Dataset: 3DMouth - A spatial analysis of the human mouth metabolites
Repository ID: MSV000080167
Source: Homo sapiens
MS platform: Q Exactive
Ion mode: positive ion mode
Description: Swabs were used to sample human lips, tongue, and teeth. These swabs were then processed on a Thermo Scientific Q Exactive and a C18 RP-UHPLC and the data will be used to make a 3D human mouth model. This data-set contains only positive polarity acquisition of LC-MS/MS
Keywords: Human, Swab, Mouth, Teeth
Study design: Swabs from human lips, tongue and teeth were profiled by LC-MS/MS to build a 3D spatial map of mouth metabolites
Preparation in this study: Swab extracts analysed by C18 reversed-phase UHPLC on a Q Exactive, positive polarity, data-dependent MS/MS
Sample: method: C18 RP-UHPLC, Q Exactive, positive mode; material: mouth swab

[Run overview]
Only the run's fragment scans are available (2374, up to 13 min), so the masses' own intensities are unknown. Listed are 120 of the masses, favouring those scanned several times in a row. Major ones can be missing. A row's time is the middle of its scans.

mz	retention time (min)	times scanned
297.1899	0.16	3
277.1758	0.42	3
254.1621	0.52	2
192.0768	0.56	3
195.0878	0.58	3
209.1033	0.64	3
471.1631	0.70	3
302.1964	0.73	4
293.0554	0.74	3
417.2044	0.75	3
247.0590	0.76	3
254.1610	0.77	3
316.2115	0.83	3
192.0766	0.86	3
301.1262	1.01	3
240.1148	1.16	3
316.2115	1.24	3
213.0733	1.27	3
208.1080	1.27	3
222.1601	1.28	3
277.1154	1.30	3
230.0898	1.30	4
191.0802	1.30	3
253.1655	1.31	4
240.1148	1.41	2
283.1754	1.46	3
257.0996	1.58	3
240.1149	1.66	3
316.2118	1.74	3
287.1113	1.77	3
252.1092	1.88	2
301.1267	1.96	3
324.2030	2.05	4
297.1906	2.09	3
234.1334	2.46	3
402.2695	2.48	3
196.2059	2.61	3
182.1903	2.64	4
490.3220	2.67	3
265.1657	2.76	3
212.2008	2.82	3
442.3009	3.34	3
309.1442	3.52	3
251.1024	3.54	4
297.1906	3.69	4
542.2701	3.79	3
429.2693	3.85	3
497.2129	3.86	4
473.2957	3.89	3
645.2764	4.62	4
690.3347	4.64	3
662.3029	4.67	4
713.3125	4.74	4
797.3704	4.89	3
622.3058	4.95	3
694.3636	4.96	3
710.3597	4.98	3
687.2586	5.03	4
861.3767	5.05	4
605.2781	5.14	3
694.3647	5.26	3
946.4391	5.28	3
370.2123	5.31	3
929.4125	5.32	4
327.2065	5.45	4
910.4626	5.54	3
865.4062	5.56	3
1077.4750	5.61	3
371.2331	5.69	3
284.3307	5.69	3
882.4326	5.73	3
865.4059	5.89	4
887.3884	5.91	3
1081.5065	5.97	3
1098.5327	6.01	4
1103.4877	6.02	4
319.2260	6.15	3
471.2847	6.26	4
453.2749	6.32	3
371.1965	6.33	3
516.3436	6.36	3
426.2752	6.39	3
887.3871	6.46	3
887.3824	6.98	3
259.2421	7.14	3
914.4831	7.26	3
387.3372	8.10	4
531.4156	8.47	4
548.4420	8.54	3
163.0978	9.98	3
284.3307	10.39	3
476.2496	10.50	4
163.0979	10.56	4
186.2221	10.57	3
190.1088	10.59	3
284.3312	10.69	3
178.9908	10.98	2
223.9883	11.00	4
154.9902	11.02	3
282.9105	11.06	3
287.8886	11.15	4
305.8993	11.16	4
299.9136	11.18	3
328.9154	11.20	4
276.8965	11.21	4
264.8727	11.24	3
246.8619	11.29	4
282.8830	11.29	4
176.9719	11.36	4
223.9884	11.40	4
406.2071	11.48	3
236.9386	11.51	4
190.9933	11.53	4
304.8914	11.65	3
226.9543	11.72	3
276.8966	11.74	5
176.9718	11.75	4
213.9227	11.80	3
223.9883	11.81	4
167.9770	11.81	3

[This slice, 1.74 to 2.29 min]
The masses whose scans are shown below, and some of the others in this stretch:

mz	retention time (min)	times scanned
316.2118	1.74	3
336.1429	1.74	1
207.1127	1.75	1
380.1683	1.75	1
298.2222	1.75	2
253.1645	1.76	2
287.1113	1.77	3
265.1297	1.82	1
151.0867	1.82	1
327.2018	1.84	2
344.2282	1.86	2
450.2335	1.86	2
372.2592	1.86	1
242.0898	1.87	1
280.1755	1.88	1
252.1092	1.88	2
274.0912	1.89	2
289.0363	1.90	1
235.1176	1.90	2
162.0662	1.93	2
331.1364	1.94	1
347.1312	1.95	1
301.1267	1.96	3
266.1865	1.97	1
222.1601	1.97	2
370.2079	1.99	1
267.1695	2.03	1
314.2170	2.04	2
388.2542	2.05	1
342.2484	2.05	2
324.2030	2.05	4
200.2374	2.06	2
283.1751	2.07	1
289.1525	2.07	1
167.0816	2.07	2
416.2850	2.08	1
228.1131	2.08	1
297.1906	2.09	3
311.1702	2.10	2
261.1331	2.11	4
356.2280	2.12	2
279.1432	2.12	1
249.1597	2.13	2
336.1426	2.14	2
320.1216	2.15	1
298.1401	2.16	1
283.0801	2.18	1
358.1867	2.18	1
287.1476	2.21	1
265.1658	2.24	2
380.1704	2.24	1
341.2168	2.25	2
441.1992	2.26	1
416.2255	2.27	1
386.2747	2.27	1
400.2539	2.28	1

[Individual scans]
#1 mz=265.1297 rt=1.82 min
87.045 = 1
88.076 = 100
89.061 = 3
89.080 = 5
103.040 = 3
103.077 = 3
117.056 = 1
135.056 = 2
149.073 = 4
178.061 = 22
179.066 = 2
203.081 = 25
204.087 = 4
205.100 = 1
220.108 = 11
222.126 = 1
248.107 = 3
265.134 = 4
Likely formula C12H16N4O3 ([M+H]+, ion C12H17N4O3+).
Peak assignments: 88.076 = C4H10NO+; 178.061 = C8H8N3O2+ loss of C4H9NO; 203.081 = C11H11N2O2+ loss of CH6N2O; 220.108 = C11H14N3O2+ loss of CH3NO
Ranked candidates for C12H16N4O3 [M+H]+: NC(=O)Nc1cccc(NC(=O)N2CCOCC2)c1 (in silico): 10%; NC(=O)Nc1ccc(NC(=O)N2CCOCC2)cc1 (in silico): 3%; something else: 87%

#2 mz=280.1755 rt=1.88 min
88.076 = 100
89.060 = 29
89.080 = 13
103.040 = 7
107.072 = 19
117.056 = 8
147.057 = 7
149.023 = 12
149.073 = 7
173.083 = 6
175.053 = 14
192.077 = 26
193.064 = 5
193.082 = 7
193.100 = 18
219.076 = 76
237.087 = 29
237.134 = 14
Ion formula probably C12H26NO6+. This scan alone may not settle the call.

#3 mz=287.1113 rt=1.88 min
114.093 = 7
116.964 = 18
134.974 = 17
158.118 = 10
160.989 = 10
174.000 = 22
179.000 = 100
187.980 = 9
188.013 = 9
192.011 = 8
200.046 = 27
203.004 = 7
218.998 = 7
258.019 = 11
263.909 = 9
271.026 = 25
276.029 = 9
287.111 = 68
Elutes with scan 1, and together they fit one molecule, C12H16N4O3, as [M+H]+ there and [M+Na]+ here. That would make the ion C12H16N4NaO3+.

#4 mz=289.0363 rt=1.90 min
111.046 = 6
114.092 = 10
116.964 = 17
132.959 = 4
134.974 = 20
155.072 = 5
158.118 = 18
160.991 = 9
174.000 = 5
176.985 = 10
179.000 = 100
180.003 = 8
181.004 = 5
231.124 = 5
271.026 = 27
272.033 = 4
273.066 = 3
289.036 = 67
Likely metal adduct ion.

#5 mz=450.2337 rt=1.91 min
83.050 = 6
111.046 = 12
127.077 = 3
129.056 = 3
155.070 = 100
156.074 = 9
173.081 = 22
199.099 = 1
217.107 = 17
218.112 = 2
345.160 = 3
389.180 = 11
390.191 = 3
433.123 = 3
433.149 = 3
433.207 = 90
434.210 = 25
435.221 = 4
Likely 1,4,7,14,17,20-hexaoxacyclohexacosane-8,13,21,26-tetrone, O=C1CCCCC(=O)OCCOCCOC(=O)CCCCC(=O)OCCOCCO1 (C20H32O10, [M+NH4]+). Class: Carboxylic acids and derivatives.
Peak assignments: 83.050 = C5H7O+; 173.081 = C8H13O4+; 217.107 = C10H17O5+; 389.180 = C18H29O9+ loss of C2H7NO; 433.207 = C20H33O10+ loss of NH3
Ranked candidates for C20H32O10 [M+NH4]+: 1,4,7,14,17,20-hexaoxacyclohexacosane-8,13,21,26-tetrone, O=C1CCCCC(=O)OCCOCCOC(=O)CCCCC(=O)OCCOCCO1: 74%; something else: 26%

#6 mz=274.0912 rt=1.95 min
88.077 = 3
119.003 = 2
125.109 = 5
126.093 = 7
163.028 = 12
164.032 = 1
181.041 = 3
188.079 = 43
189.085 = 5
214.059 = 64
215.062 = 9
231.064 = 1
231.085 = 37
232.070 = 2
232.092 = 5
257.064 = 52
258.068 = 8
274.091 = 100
Ion formula probably C10H13N5NaO3+.
Peak assignments: 88.077 = C4H10NO+; 126.093 = C7H12NO+; 214.059 = C9H9N3NaO2+ loss of CH4N2O; 231.085 = C9H12N4NaO2+ loss of HNCO; 257.064 = C10H10N4NaO3+ loss of NH3; 274.091 = precursor

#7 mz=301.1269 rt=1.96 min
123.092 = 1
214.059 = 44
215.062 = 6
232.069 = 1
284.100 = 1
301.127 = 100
Likely formula C13H18N4O3 ([M+Na]+, ion C13H18N4NaO3+). This ion alone may not settle the call.
Peak assignments: 214.059 = C9H9N3NaO2+ loss of C4H9NO; 301.127 = precursor

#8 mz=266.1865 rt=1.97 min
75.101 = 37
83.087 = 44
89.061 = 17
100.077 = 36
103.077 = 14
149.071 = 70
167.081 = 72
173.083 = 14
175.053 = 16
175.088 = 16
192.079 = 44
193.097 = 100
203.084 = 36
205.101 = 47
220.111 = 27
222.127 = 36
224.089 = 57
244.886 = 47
By mass alone: 103.077 C5H11O2+, 100.077 C5H10NO+, 89.061 C4H9O2+, 83.087 C6H11+. Commonly read as 89.061 (polyethylene glycol unit), though other structures fit.

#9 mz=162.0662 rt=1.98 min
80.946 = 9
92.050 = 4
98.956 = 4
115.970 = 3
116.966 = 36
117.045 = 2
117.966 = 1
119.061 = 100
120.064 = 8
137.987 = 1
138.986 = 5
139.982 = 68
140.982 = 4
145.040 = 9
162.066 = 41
Likely formula C8H7N3O ([M+H]+, ion C8H8N3O+).

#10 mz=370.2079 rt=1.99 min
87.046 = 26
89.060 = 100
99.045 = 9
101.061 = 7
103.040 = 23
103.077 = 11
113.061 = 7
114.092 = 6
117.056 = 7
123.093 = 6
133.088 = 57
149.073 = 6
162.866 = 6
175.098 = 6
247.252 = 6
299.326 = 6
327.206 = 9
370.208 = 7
Ion formula probably C15H32NO9+.
Peak assignments: 89.060 = C4H9O2+; 99.045 = C5H7O2+; 101.061 = C5H9O2+; 103.040 = C4H7O3+; 103.077 = C5H11O2+; 113.061 = C6H9O2+; 117.056 = C5H9O3+; 370.208 = precursor

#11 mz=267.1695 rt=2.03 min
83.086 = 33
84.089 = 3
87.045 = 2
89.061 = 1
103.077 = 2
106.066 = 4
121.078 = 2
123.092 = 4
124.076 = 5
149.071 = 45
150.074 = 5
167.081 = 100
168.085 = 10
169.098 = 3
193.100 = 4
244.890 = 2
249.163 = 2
Ion formula probably C14H23N2O3+.
Peak assignments: 83.086 = C6H11+; 123.092 = C7H11N2+; 124.076 = C7H10NO+; 149.071 = C8H9N2O+; 167.081 = C8H11N2O2+

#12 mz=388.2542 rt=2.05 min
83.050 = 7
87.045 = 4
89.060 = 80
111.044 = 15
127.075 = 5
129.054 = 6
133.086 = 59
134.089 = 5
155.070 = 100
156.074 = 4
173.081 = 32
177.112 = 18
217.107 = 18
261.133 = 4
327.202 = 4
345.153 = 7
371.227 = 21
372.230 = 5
Tentatively Octaethylene glycol, OCCOCCOCCOCCOCCOCCOCCOCCO (C16H34O9, [M+NH4]+). Class: Organooxygen compounds.
Peak assignments: 83.050 = C5H7O+; 89.060 = C4H9O2+; 111.044 = C6H7O2+; 127.075 = C7H11O2+; 129.054 = C6H9O3+; 173.081 = C8H13O4+; 177.112 = C8H17O4+; 327.202 = C14H31O8+ loss of C2H7NO; 371.227 = C16H35O9+ loss of NH3
Ranked candidates for C16H34O9 [M+NH4]+: Octaethylene glycol, OCCOCCOCCOCCOCCOCCOCCOCCO: 54%; something else: 46%

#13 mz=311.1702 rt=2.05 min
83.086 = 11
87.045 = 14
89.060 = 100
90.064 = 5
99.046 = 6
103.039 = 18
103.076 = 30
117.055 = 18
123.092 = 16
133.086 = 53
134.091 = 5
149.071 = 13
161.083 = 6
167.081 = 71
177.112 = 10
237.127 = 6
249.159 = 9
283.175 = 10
Ion formula probably C13H27O8+.
Peak assignments: 83.086 = C6H11+; 87.045 = C4H7O2+; 89.060 = C4H9O2+; 103.039 = C4H7O3+; 103.076 = C5H11O2+; 117.055 = C5H9O3+; 177.112 = C8H17O4+; 283.175 = C12H27O7+ loss of CO

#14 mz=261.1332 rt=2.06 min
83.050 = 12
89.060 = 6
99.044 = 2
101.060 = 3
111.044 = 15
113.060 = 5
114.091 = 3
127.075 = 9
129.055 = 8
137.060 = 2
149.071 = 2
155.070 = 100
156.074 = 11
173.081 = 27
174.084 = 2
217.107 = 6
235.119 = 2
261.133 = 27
Probably not a sample metabolite as such: magnesium adduct ion, MgC12H19N3O2+.

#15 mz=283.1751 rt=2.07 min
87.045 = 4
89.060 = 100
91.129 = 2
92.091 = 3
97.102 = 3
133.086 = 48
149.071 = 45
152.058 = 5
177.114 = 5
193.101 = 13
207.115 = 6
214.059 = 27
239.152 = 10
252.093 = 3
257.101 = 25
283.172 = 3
Tentatively Hexaethylene glycol, OCCOCCOCCOCCOCCOCCO (C12H26O7, [M+H]+).
Peak assignments: 89.060 = C4H9O2+; 177.114 = C8H17O4+
Ranked candidates for C12H26O7 [M+H]+: Hexaethylene glycol, OCCOCCOCCOCCOCCOCCO: 63%; something else: 37%

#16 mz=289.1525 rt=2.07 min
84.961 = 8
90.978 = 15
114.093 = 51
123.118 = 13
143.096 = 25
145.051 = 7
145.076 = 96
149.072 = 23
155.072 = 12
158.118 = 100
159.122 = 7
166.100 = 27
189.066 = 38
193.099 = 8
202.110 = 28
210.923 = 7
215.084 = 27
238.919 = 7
Mass differences fit C6H10O4 to 143.096. By mass alone: 123.118 C9H15+, 114.093 C6H12NO+.

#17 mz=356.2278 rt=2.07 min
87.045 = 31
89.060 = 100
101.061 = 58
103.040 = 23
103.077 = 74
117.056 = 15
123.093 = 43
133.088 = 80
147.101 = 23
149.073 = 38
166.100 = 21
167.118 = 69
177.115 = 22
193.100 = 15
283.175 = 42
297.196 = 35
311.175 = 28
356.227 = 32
Ion formula probably C15H34NO8+. The call may need more than this one scan.
Peak assignments: 87.045 = C4H7O2+; 89.060 = C4H9O2+; 101.061 = C5H9O2+; 103.040 = C4H7O3+; 103.077 = C5H11O2+; 147.101 = C7H15O3+; 166.100 = C10H14O2+•; 177.115 = C11H15NO+•; 283.175 = C12H27O7+ loss of C3H7NO; 356.227 = precursor

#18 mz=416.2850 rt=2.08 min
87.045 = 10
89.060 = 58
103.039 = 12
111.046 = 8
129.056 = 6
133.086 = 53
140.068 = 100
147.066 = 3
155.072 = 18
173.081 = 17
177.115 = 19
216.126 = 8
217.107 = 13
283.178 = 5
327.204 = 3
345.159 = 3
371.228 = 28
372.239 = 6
Likely formula C18H38O9 ([M+NH4]+, ion C18H42NO9+). Class: Organooxygen compounds. This scan alone may not settle the call.
Peak assignments: 87.045 = C4H7O2+; 89.060 = C4H9O2+; 103.039 = C4H7O3+; 111.046 = C6H7O2+; 173.081 = C8H13O4+; 177.115 = C11H15NO+•; 217.107 = C10H17O5+; 371.228 = C16H35O9+ loss of C2H7N
Ranked candidates for C18H38O9 [M+NH4]+: 3,6,9,12,15,18,21,24-octaoxahexacosan-1-ol, CCOCCOCCOCCOCCOCCOCCOCCOCCO: 30%; something else: 70%

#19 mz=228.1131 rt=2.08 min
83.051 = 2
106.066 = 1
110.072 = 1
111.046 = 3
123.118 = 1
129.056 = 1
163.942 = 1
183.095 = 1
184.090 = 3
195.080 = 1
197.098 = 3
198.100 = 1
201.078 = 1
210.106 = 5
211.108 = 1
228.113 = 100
Ion formula probably C13H14N3O+. This scan alone may not settle the call.

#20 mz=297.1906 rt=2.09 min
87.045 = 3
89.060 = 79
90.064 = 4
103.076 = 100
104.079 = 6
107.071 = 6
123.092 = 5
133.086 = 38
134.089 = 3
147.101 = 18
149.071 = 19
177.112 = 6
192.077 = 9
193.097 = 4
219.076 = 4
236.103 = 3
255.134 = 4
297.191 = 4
Tentatively hexaethylene glycol monomethyl ether, COCCOCCOCCOCCOCCOCCO or a related isomer (C13H28O7, [M+H]+). Class: Organooxygen compounds.
Peak assignments: 89.060 = C4H9O2+; 103.076 = C5H11O2+; 107.071 = C4H11O3+; 147.101 = C7H15O3+; 177.112 = C8H17O4+; 297.191 = precursor
Ranked candidates for C13H28O7 [M+H]+: hexaethylene glycol monomethyl ether, COCCOCCOCCOCCOCCOCCO: 45%; something else: 55%

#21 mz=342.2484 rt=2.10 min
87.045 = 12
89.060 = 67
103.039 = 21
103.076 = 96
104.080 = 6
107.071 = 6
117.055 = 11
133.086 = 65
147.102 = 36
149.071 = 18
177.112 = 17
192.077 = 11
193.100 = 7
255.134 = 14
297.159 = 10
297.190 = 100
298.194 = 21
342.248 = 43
Likely formula C15H32O7 ([M+NH4]+, ion C15H36NO7+). This scan alone may not settle the call.
Peak assignments: 87.045 = C4H7O2+; 89.060 = C4H9O2+; 103.039 = C4H7O3+; 103.076 = C5H11O2+; 107.071 = C4H11O3+; 117.055 = C5H9O3+; 147.102 = C7H15O3+; 177.112 = C8H17O4+; 297.190 = C13H29O7+ loss of C2H7N; 342.248 = precursor

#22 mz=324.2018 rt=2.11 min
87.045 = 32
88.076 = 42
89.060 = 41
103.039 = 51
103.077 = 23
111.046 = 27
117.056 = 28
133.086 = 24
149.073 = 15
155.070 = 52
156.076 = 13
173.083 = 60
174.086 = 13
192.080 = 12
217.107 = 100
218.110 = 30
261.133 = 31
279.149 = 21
Ion formula C14H30NO7+; adduct and structure open.
Peak assignments: 87.045 = C4H7O2+; 89.060 = C4H9O2+; 103.039 = C4H7O3+; 103.077 = C5H11O2+; 173.083 = C11H11NO+•; 192.080 = C11H12O3+•; 261.133 = C12H21O6+

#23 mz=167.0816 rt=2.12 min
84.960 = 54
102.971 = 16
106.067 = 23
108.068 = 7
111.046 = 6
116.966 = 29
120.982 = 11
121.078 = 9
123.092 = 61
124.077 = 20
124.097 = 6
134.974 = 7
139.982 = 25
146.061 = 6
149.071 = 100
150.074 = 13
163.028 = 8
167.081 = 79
Likely formula C8H10N2O2 ([M+H]+, ion C8H11N2O2+). This scan alone may not settle the call.
Peak assignments: 106.067 = C7H8N+ loss of CH3NO2; 111.046 = C6H7O2+ loss of C2H4N2; 121.078 = C7H9N2+ loss of CH2O2; 123.092 = C7H11N2+ loss of CO2; 149.071 = C8H9N2O+ loss of H2O; 167.081 = precursor

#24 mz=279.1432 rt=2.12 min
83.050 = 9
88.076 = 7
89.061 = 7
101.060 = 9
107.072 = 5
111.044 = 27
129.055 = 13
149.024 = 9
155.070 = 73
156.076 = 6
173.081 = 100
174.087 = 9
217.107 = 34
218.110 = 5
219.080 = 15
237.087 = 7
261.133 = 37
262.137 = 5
Tentatively O=C(CCCCC(=O)OCCOCCO)OCCO or a related isomer (C12H22O7, [M+H]+). Class: Fatty Acyls.
Peak assignments: 83.050 = C5H7O+; 89.061 = C4H9O2+; 101.060 = C5H9O2+; 107.072 = C4H11O3+; 111.044 = C6H7O2+; 129.055 = C6H9O3+; 149.024 = C8H5O3+; 173.081 = C8H13O4+; 217.107 = C10H17O5+ loss of C2H6O2; 261.133 = C12H21O6+ loss of H2O
Ranked candidates for C12H22O7 [M+H]+: O=C(CCCCC(=O)OCCOCCO)OCCO: 27%; 6-[2-[2-(2-hydroxyethoxy)ethoxy]ethoxy]-6-oxohexanoic acid, O=C(O)CCCCC(=O)OCCOCCOCCO: 3%; something else: 70%

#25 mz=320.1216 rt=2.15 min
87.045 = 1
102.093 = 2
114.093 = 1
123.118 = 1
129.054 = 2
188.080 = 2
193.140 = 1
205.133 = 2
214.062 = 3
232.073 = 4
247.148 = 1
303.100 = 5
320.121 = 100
Likely formula C13H19N3O5 ([M+Na]+, ion C13H19N3NaO5+). Class: Benzene and substituted derivatives.
Peak assignments: 87.045 = C4H7O2+; 114.093 = C6H12NO+; 123.118 = C9H15+; 188.080 = C8H11N3NaO+; 214.062 = C11H8N3O2+; 232.073 = C11H10N3O3+; 320.121 = precursor

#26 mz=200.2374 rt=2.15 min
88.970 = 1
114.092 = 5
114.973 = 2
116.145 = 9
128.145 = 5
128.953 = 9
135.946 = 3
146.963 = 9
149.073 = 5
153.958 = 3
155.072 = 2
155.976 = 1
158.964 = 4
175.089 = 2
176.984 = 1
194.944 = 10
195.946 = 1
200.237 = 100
Ion formula probably C13H30N+. This scan alone may not settle the call.

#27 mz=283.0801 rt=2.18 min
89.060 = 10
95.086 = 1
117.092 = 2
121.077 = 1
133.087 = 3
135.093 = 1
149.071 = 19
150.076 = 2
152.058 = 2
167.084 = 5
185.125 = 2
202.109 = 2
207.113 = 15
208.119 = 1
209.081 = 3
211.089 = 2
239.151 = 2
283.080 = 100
Ion formula probably C12H12N4NaO3+. This ion alone may not settle the call.
Peak assignments: 121.077 = C7H9N2+; 135.093 = C8H11N2+; 149.071 = C8H9N2O+; 209.081 = C10H10N4Na+ loss of C2H2O3; 283.080 = precursor

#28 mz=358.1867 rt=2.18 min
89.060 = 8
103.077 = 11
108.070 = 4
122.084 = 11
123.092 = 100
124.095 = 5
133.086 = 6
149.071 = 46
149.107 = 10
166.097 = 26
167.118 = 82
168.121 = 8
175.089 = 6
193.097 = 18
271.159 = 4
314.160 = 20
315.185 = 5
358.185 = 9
Likely formula C18H23N5O3 ([M+H]+, ion C18H24N5O3+).
Peak assignments: 103.077 = C5H11O2+; 122.084 = C7H10N2+•; 123.092 = C7H11N2+; 149.071 = C8H9N2O+; 149.107 = C9H13N2+; 166.097 = C8H12N3O+; 167.118 = C9H15N2O+; 193.097 = C10H13N2O2+; 314.160 = C16H20N5O2+ loss of C2H4O; 358.185 = precursor

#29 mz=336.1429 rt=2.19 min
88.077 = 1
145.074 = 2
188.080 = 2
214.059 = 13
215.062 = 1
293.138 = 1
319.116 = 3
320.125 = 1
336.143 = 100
Likely formula C16H19N5O2 ([M+Na]+, ion C16H19N5NaO2+).
Peak assignments: 88.077 = C4H10NO+; 145.074 = C7H10N2Na+; 188.080 = C8H11N3NaO+; 214.059 = C9H9N3NaO2+; 293.138 = C15H18N4NaO+ loss of HNCO; 319.116 = C16H16N4NaO2+ loss of NH3; 336.143 = precursor

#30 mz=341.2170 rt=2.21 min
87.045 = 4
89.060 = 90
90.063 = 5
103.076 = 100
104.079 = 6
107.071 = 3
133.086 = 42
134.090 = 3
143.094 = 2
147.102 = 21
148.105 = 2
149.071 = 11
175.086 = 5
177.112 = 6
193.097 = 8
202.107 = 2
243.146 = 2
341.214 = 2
Tentatively COCCOCCOCCOCCOCCOCCOCCO or a related isomer (C15H32O8, [M+H]+).
Peak assignments: 87.045 = C4H7O2+; 89.060 = C4H9O2+; 103.076 = C5H11O2+; 147.102 = C7H15O3+; 177.112 = C8H17O4+
Ranked candidates for C15H32O8 [M+H]+: COCCOCCOCCOCCOCCOCCOCCO: 40%; something else: 60%

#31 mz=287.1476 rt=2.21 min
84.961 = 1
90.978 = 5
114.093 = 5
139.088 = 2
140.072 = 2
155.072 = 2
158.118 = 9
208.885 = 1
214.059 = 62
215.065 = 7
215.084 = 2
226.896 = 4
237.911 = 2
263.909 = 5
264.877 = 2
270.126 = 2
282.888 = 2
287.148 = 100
Ion formula probably C13H20N4NaO2+. This ion alone may not settle the call.
Peak assignments: 90.978 = C3NaO2+; 114.093 = C6H12NO+; 158.118 = C8H16NO2+; 214.059 = C9H9N3NaO2+ loss of C4H11N; 287.148 = precursor

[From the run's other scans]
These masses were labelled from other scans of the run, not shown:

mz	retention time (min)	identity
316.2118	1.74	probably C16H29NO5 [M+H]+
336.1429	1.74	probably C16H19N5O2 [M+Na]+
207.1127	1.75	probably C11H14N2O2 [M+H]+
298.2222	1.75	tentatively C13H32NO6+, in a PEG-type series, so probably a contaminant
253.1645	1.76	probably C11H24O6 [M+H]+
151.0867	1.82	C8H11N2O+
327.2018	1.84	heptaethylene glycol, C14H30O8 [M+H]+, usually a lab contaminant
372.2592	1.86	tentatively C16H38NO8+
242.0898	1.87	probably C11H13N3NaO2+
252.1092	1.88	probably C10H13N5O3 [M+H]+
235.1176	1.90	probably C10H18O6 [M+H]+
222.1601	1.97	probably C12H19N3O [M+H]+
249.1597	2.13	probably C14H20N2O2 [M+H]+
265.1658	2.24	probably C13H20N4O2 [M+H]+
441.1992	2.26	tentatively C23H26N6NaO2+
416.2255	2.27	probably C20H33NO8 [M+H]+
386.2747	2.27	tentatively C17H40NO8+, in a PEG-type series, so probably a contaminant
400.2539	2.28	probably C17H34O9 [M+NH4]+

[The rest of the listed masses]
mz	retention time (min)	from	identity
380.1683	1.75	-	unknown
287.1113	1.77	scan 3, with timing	probably [M+Na]+ of the molecule that gives 265.1297 (C12H16N4O3)
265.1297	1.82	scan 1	probably C12H16N4O3 [M+H]+
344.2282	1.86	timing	probably [M+NH4]+ of the molecule that gives 327.2018 (heptaethylene glycol), usually a lab contaminant
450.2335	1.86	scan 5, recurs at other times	likely 1,4,7,14,17,20-hexaoxacyclohexacosane-8,13,21,26-tetrone, C20H32O10 [M+NH4]+, usually a lab contaminant (perhaps background, or a peak's tail)
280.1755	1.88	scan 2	tentatively C12H26NO6+
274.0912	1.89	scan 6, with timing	probably [M+Na]+ of the molecule that gives 252.1092 (C10H13N5O3)
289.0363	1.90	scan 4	probably a metal adduct ion
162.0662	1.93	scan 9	probably C8H7N3O [M+H]+
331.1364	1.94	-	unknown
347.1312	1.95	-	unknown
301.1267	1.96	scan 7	probably C13H18N4O3 [M+Na]+
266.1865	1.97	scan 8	unknown
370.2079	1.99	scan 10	tentatively C15H32NO9+
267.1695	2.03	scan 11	tentatively C14H23N2O3+
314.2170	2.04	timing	probably [M+NH4]+ of the molecule that gives 297.1906 (tentatively hexaethylene glycol monomethyl ether or an isomer), usually a lab contaminant
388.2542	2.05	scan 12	tentatively Octaethylene glycol, C16H34O9 [M+NH4]+, usually a lab contaminant
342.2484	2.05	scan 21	probably C15H32O7 [M+NH4]+, in a PEG-type series, so probably a contaminant
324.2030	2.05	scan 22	C14H30NO7+
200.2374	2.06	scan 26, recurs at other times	tentatively C13H30N+ (perhaps background, or a peak's tail)
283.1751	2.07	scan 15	tentatively Hexaethylene glycol, C12H26O7 [M+H]+, usually a lab contaminant
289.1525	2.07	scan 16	unknown
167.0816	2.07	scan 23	probably C8H10N2O2 [M+H]+
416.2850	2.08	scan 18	probably C18H38O9 [M+NH4]+
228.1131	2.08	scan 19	tentatively C13H14N3O+
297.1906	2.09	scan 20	tentatively hexaethylene glycol monomethyl ether or an isomer, C13H28O7 [M+H]+, usually a lab contaminant
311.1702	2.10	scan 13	tentatively C13H27O8+
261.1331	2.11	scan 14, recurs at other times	probably a magnesium adduct ion (perhaps background, or a peak's tail)
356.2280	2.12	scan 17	tentatively C15H34NO8+
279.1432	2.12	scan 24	tentatively O=C(CCCCC(=O)OCCOCCO)OCCO or an isomer, C12H22O7 [M+H]+, usually a lab contaminant
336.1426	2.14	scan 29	probably C16H19N5O2 [M+Na]+
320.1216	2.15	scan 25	probably C13H19N3O5 [M+Na]+
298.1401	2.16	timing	probably [M+H]+ of the molecule that gives 320.1216 (C13H19N3O5)
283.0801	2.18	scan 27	tentatively C12H12N4NaO3+
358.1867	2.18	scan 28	probably C18H23N5O3 [M+H]+
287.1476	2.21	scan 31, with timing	probably [M+Na]+ of the molecule that gives 265.1658 (C13H20N4O2)
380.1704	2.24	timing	probably [M+Na]+ of the molecule that gives 358.1867 (C18H23N5O3)
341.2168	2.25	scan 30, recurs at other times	tentatively COCCOCCOCCOCCOCCOCCOCCO or an isomer, C15H32O8 [M+H]+, usually a lab contaminant (perhaps background, or a peak's tail)

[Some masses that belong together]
- At 1.82 min, 2 masses probably come from one molecule, C12H16N4O3: 265.1297 [M+H]+ and 287.1113 [M+Na]+.
- At 1.84 min, 2 masses probably come from one molecule, heptaethylene glycol (C14H30O8), usually a lab contaminant: 327.2018 [M+H]+ and 344.2282 [M+NH4]+.
- At 1.88 min, 2 masses probably come from one molecule, C10H13N5O3: 252.1092 [M+H]+ and 274.0912 [M+Na]+.
- At 2.09 min, 2 masses probably come from one molecule, tentatively hexaethylene glycol monomethyl ether or an isomer (C13H28O7), usually a lab contaminant: 297.1906 [M+H]+ and 314.2170 [M+NH4]+.
- At 2.15 min, 2 masses probably come from one molecule, C13H19N3O5: 320.1216 [M+Na]+ and 298.1401 [M+H]+.
- At 2.18 min, 2 masses probably come from one molecule, C18H23N5O3: 358.1867 [M+H]+ and 380.1704 [M+Na]+.
- At 2.24 min, 2 masses probably come from one molecule, C13H20N4O2: 265.1658 [M+H]+ and 287.1476 [M+Na]+.